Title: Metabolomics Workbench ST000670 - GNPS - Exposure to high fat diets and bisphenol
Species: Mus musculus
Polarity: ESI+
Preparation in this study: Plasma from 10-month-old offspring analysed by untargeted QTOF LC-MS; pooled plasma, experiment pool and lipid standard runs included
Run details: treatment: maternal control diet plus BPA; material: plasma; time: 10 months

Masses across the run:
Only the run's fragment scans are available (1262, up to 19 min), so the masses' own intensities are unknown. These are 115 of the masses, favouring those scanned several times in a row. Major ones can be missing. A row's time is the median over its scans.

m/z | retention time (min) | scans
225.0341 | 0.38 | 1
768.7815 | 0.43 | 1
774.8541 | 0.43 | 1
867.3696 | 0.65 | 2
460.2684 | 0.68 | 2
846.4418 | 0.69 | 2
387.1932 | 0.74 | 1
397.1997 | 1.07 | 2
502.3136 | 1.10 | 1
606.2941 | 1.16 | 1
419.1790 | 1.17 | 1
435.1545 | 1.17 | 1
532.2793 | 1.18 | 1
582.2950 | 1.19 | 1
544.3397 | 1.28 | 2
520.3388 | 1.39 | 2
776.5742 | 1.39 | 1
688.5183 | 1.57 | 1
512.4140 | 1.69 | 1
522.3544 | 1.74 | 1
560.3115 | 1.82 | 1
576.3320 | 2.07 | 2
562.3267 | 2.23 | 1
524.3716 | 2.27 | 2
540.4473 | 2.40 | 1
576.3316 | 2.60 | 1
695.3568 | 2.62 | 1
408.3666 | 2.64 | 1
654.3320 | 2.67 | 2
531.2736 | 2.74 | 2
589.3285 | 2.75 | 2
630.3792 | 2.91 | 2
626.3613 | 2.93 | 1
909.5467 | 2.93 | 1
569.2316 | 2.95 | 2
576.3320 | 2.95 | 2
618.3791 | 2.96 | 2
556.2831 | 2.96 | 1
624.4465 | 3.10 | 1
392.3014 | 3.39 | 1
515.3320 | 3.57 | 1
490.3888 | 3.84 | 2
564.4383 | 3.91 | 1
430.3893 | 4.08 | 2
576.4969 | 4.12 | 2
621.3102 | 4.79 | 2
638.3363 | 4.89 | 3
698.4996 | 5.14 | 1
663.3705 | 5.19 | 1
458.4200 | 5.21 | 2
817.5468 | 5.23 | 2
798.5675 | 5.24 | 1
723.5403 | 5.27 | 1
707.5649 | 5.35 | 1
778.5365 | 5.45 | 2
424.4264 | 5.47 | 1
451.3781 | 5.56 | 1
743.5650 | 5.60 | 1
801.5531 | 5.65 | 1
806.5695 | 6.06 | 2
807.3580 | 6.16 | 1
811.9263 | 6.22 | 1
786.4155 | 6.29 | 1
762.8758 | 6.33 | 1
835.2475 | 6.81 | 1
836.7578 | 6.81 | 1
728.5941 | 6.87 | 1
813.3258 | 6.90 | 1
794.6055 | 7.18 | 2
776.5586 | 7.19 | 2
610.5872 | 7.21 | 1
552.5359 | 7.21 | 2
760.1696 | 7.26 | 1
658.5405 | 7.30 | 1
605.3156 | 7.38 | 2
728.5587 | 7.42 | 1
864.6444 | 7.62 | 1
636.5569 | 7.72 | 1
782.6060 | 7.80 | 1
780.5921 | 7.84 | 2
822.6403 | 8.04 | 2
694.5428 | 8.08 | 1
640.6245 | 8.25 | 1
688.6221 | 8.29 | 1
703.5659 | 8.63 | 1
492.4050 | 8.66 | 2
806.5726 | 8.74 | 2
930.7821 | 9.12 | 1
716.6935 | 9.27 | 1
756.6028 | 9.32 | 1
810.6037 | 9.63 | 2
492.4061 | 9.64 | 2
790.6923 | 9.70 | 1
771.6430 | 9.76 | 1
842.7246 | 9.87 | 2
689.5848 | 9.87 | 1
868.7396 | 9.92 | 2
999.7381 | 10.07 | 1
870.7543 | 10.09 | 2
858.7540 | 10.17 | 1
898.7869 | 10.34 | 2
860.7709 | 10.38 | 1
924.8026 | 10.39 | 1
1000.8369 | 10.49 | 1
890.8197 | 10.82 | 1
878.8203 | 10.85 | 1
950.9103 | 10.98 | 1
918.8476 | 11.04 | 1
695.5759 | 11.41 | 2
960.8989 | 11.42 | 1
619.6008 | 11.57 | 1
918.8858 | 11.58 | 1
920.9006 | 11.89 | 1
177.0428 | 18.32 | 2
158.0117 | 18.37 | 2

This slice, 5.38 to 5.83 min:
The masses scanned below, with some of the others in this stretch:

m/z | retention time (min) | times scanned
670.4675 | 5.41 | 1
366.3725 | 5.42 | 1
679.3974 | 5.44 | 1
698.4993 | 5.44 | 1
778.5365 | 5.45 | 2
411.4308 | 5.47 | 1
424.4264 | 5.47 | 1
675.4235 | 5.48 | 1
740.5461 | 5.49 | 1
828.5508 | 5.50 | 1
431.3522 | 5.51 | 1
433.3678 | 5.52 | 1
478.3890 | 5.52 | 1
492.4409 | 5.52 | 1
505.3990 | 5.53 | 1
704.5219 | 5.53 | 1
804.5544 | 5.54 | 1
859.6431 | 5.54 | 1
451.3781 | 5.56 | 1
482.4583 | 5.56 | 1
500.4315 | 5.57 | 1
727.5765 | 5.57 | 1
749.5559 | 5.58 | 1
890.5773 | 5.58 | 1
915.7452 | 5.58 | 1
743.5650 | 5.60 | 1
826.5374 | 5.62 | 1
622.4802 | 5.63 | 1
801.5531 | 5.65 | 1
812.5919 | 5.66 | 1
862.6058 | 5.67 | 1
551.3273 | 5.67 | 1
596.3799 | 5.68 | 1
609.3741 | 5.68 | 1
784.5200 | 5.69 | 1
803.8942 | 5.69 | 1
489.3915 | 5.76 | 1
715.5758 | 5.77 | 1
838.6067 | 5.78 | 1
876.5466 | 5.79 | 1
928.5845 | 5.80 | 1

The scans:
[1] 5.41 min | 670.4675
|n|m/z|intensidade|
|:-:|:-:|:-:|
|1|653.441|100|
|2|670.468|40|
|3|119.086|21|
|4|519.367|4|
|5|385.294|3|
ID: C40H64NO7+; most likely C40H60O7 as [M+NH4]+. No structure assigned.
Fragment ions: 670.468 = C40H64NO7+ (precursor); 653.441 = C40H61O7+ (NH3 lost); 119.086 = C9H11+

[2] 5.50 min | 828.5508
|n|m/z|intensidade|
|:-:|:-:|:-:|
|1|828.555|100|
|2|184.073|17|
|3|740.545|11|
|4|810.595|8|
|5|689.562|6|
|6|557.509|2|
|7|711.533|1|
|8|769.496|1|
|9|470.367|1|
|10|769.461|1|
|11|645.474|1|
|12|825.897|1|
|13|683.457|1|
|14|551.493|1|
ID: phosphatidylcholine; PC 40:9; C48H78NO8P; [M+H]+. Sum composition; the individual chains are not resolved.
Fragment ions: 828.555 = C48H79NO8P+ (precursor); 184.073 = C5H15NO4P+

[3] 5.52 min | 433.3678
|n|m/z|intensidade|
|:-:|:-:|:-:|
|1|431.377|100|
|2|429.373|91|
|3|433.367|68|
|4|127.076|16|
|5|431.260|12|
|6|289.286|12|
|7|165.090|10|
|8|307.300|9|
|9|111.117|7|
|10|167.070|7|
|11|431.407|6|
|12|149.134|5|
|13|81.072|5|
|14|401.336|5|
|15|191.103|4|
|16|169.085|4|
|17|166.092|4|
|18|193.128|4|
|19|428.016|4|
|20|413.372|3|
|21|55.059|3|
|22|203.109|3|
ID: Low-mass fragments fit 149.134 C11H17+, 111.117 C8H15+.

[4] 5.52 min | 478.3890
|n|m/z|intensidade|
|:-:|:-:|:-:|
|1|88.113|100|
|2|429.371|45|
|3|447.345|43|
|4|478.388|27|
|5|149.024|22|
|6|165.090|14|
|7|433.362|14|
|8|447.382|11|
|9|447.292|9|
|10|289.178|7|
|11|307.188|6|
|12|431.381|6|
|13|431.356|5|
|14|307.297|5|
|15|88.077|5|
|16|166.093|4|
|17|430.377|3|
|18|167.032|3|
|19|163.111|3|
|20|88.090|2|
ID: Tentative composition C29H52NO4+.
Fragment ions: 478.388 = C29H52NO4+ (precursor); 447.345 = C28H47O4+ (CH5N lost); 307.297 = C21H39O+; 165.090 = C10H13O2+; 149.024 = C8H5O3+

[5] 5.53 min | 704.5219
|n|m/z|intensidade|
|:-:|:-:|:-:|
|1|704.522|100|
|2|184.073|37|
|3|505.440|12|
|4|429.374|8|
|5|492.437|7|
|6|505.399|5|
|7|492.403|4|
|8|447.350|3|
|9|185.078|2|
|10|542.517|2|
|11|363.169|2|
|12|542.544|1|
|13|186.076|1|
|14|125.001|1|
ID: PC 30:1, C38H74NO8P, [M+H]+; phosphatidylcholine by its class-specific fragments. Only the total of carbons and double bonds is known.
Fragment ions: 704.522 = C38H75NO8P+ (precursor); 542.517 = C33H68NO4+; 492.403 = C30H54NO4+; 184.073 = C5H15NO4P+

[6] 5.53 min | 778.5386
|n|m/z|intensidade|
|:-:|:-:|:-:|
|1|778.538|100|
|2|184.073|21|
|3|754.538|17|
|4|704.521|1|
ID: C44H77NO8P+; most likely C44H76NO8P as [M+H]+. No structure assigned. Class: Glycerophospholipids.
Fragment ions: 778.538 = C44H77NO8P+ (precursor); 184.073 = C5H15NO4P+

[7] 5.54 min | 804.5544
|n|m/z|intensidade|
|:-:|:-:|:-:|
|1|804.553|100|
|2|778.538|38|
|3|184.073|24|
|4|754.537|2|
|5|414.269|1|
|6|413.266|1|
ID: Lipid: PC 38:7 (C46H78NO8P, [M+H]+). Sum composition; the individual chains are not resolved.
Fragment ions: 804.553 = C46H79NO8P+ (precursor); 778.538 = C44H77NO8P+ (C2H2 lost); 754.537 = C42H77NO8P+ (C4H2 lost); 184.073 = C5H15NO4P+

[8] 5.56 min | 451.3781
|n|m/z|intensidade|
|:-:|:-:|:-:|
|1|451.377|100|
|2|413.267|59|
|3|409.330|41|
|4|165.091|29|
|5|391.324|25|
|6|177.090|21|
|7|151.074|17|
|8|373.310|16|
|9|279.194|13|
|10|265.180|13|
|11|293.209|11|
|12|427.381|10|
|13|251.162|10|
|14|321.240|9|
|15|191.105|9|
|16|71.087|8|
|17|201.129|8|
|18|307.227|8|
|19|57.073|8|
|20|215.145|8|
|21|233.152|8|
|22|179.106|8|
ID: Losses from the precursor: C3H6 to 409.330. Low-mass fragments fit 71.087 C5H11+.

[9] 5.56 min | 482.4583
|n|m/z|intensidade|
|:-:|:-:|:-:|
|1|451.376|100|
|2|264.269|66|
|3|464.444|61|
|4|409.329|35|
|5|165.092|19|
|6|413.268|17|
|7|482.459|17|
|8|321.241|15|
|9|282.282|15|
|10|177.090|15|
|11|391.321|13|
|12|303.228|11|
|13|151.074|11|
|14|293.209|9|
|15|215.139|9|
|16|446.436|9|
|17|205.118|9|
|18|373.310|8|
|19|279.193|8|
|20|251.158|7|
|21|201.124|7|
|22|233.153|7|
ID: Lipid: Cer 18:1;O2/12:0 (C30H59NO3, [M+H]+). Double-bond positions are not determined.
Fragment ions: 482.459 = C30H60NO3+ (precursor); 464.444 = C30H58NO2+ (H2O lost); 446.436 = C30H56NO+ (2 H2O lost); 264.269 = C18H34N+; 165.092 = C10H13O2+; 151.074 = C9H11O2+

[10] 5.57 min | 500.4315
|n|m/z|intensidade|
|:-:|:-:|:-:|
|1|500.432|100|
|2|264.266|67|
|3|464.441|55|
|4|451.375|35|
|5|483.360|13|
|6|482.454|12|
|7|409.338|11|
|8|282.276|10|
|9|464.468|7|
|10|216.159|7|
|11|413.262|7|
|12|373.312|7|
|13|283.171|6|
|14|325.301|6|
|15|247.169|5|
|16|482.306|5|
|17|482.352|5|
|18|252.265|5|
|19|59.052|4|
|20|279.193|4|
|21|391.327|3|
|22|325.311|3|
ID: Tentative composition C29H58NO5+.

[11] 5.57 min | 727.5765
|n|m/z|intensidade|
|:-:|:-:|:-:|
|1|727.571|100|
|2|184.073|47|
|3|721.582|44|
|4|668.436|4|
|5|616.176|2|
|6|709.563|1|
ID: SM 36:3;O2, C41H79N2O6P, [M+H]+; sphingomyelin by its class-specific fragments. Sum composition; the individual chains are not resolved.
Fragment ions: 727.571 = C41H80N2O6P+ (precursor); 184.073 = C5H15NO4P+

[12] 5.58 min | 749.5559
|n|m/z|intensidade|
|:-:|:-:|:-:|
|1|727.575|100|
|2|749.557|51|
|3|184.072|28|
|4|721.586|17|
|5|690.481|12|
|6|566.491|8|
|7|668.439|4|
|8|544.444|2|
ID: Elutes with scan 11, and the two masses fit one molecule, C41H79N2O6P, as [M+H]+ there and [M+Na]+ here. The ion is then C41H79N2NaO6P+.

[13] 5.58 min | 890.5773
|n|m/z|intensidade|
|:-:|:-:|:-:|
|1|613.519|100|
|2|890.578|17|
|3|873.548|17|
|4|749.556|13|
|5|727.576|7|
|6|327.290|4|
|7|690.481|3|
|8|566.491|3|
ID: phosphatidylinositol; PI 37:4; C46H81O13P; [M+NH4]+. Sum composition; the individual chains are not resolved.
Fragment ions: 890.578 = C46H85NO13P+ (precursor); 873.548 = C46H82O13P+ (NH3 lost); 749.556 = C44H77O9+; 727.576 = C42H79O9+; 613.519 = C40H69O4+; 327.290 = C20H39O3+

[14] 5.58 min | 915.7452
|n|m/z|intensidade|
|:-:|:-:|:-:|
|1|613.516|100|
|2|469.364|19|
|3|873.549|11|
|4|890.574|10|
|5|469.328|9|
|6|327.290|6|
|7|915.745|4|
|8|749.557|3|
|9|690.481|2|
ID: Tentative composition C58H100NaO6+. A better scan would help confirm this.
Fragment ions: 915.745 = C58H100NaO6+ (precursor); 469.364 = C29H50NaO3+; 327.290 = C20H39O3+

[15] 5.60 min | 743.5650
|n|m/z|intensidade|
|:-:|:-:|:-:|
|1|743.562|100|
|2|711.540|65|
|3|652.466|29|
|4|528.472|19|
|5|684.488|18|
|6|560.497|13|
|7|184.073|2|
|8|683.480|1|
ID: Tentative composition C39H81N2NaO7P+. This ion alone may not settle the call.
Fragment ions: 743.562 = C39H81N2NaO7P+ (precursor); 711.540 = C38H77N2NaO6P+ (CH4O lost)

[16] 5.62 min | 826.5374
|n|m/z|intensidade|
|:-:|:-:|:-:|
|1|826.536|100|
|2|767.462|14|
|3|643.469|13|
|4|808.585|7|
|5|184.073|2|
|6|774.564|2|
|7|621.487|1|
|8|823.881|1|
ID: C46H78NNaO8P+; most likely C46H78NO8P as [M+Na]+. No structure assigned. Class: Glycerophospholipids.
Fragment ions: 826.536 = C46H78NNaO8P+ (precursor); 767.462 = C43H69NaO8P+ (C3H9N lost)

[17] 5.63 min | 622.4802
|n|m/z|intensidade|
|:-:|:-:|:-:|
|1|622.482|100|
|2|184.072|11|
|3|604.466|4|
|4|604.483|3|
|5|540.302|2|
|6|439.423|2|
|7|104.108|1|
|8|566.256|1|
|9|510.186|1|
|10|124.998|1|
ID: Tentatively the lipid PC O-25:0 (C33H68NO7P, [M+H]+). A better scan would help confirm this.
Fragment ions: 622.482 = C33H69NO7P+ (precursor); 604.466 = C33H67NO6P+ (H2O lost); 184.072 = C5H15NO4P+; 104.108 = C5H14NO+

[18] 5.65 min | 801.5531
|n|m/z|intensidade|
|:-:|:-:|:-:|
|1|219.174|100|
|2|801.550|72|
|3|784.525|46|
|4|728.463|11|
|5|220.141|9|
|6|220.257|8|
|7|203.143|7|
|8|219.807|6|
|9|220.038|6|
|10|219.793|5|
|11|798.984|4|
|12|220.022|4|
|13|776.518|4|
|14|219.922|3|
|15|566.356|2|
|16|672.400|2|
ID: [M+NH4]+ of C48H69N3O6; best candidate, uncertain: Irganox 3114, CC(C)(C)c1cc(Cn2c(=O)n(Cc3cc(C(C)(C)C)c(O)c(C(C)(C)C)c3)c(=O)n(Cc3cc(C(C)(C)C)c(O)c(C(C)(C)C)c3)c2=O)cc(C(C)(C)C)c1O. Class: Benzene and substituted derivatives.
Fragment ions: 801.550 = C48H73N4O6+ (precursor); 784.525 = C48H70N3O6+ (NH3 lost); 728.463 = C44H62N3O6+ (C4H11N lost); 219.174 = C15H23O+; 203.143 = C14H19O+
Possible structures for C48H69N3O6 [M+NH4]+ (probability): Irganox 3114, CC(C)(C)c1cc(Cn2c(=O)n(Cc3cc(C(C)(C)C)c(O)c(C(C)(C)C)c3)c(=O)n(Cc3cc(C(C)(C)C)c(O)c(C(C)(C)C)c3)c2=O)cc(C(C)(C)C)c1O 66%; not listed 34%

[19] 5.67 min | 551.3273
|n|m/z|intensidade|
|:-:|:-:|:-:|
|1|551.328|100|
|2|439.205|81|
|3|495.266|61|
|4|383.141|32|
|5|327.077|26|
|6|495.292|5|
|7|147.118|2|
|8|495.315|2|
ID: [M+H]+ of C34H47O4P; best candidate, uncertain: bis(2,4-ditert-butylphenyl) phenyl phosphate, CC(C)(C)c1ccc(OP(=O)(Oc2ccccc2)Oc2ccc(C(C)(C)C)cc2C(C)(C)C)c(C(C)(C)C)c1. Class: Organic phosphoric acids and derivatives.
Fragment ions: 551.328 = C34H48O4P+ (precursor); 495.266 = C30H40O4P+ (C4H8 lost); 439.205 = C26H32O4P+; 383.141 = C22H24O4P+; 327.077 = C18H16O4P+
Possible structures for C34H47O4P [M+H]+ (probability): bis(2,4-ditert-butylphenyl) phenyl phosphate, CC(C)(C)c1ccc(OP(=O)(Oc2ccccc2)Oc2ccc(C(C)(C)C)cc2C(C)(C)C)c(C(C)(C)C)c1 55%; not listed 45%

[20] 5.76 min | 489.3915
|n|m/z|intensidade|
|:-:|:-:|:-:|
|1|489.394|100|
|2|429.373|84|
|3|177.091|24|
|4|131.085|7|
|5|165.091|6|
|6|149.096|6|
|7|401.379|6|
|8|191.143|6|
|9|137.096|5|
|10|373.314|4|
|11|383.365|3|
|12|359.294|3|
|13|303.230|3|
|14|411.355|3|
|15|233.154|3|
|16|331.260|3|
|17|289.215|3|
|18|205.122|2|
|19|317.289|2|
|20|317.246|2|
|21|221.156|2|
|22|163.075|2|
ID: Composition C31H53O4+; not identified further.
Fragment ions: 489.394 = C31H53O4+ (precursor); 429.373 = C29H49O2+ (C2H4O2 lost); 401.379 = C28H49O+ (C3H4O3 lost); 383.365 = C28H47+; 359.294 = C24H39O2+; 191.143 = C13H19O+; 177.091 = C11H13O2+; 165.091 = C10H13O2+; 149.096 = C10H13O+; 137.096 = C9H13O+; 131.085 = C10H11+

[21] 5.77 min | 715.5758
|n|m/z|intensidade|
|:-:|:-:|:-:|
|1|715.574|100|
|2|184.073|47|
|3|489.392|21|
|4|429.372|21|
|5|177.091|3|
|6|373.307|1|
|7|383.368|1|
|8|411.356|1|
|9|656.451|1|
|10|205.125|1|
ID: SM 35:2;O2, C40H79N2O6P, [M+H]+; sphingomyelin by its class-specific fragments. Sum composition; the individual chains are not resolved.
Fragment ions: 715.574 = C40H80N2O6P+ (precursor); 184.073 = C5H15NO4P+; 177.091 = C11H13O2+

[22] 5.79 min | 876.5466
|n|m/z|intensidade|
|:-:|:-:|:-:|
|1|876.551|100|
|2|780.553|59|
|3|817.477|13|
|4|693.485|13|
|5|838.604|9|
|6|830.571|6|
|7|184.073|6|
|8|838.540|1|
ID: Tentative composition C50H80NNaO8P+.
Fragment ions: 876.551 = C50H80NNaO8P+ (precursor); 817.477 = C47H71NaO8P+ (C3H9N lost)

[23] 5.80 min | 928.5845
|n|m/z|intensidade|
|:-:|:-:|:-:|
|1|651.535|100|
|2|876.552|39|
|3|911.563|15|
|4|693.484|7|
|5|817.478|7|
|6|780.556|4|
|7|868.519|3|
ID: Tentatively the lipid PI 40:6 (C49H83O13P, [M+NH4]+).
Fragment ions: 911.563 = C49H84O13P+ (NH3 lost)

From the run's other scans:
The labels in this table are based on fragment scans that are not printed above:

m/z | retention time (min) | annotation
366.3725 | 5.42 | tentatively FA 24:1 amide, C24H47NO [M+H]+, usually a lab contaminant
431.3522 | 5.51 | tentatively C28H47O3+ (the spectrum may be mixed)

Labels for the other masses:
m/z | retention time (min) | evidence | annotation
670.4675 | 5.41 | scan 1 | probably C40H60O7 [M+NH4]+
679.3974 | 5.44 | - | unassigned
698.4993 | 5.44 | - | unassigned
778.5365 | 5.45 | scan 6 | probably C44H76NO8P [M+H]+
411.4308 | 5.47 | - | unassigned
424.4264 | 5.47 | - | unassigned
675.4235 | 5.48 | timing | probably [M+Na]+ of the molecule that gives 670.4675 (C40H60O7)
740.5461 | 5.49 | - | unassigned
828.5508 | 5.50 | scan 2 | PC 40:9, C48H78NO8P [M+H]+
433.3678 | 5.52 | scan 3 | unassigned
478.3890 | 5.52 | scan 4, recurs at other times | tentatively C29H52NO4+ (perhaps background, or a peak's tail)
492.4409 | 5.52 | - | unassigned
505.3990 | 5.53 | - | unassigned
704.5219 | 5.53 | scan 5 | PC 30:1, C38H74NO8P [M+H]+
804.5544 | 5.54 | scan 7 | PC 38:7, C46H78NO8P [M+H]+
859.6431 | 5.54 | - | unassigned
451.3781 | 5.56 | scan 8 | unassigned
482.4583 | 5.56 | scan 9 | Cer 18:1;O2/12:0, C30H59NO3 [M+H]+
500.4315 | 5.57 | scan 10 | tentatively C29H58NO5+
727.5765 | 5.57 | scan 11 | SM 36:3;O2, C41H79N2O6P [M+H]+
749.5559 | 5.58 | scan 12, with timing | probably [M+Na]+ of the molecule that gives 727.5765 (SM 36:3;O2)
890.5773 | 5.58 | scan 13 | PI 37:4, C46H81O13P [M+NH4]+
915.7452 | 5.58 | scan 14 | tentatively C58H100NaO6+
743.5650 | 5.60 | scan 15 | tentatively C39H81N2NaO7P+
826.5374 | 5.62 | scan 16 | probably C46H78NO8P [M+Na]+
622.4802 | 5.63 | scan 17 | tentatively PC O-25:0, C33H68NO7P [M+H]+
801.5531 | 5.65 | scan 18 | tentatively Irganox 3114, C48H69N3O6 [M+NH4]+, usually a lab contaminant
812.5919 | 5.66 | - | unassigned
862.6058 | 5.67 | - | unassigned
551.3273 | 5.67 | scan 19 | tentatively bis(2,4-ditert-butylphenyl) phenyl phosphate, C34H47O4P [M+H]+, usually a lab contaminant
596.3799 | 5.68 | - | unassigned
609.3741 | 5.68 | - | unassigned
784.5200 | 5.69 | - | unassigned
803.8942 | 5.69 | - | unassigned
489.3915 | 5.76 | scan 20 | C31H53O4+
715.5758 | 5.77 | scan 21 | SM 35:2;O2, C40H79N2O6P [M+H]+
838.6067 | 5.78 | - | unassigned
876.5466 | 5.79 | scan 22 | tentatively C50H80NNaO8P+
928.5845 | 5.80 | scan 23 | tentatively PI 40:6, C49H83O13P [M+NH4]+

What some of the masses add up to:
- At 5.41 min, 2 masses probably come from one molecule, C40H60O7: 670.4675 [M+NH4]+ and 675.4235 [M+Na]+.
- At 5.57 min, 2 masses probably come from one molecule, SM 36:3;O2 (C41H79N2O6P): 727.5765 [M+H]+ and 749.5559 [M+Na]+.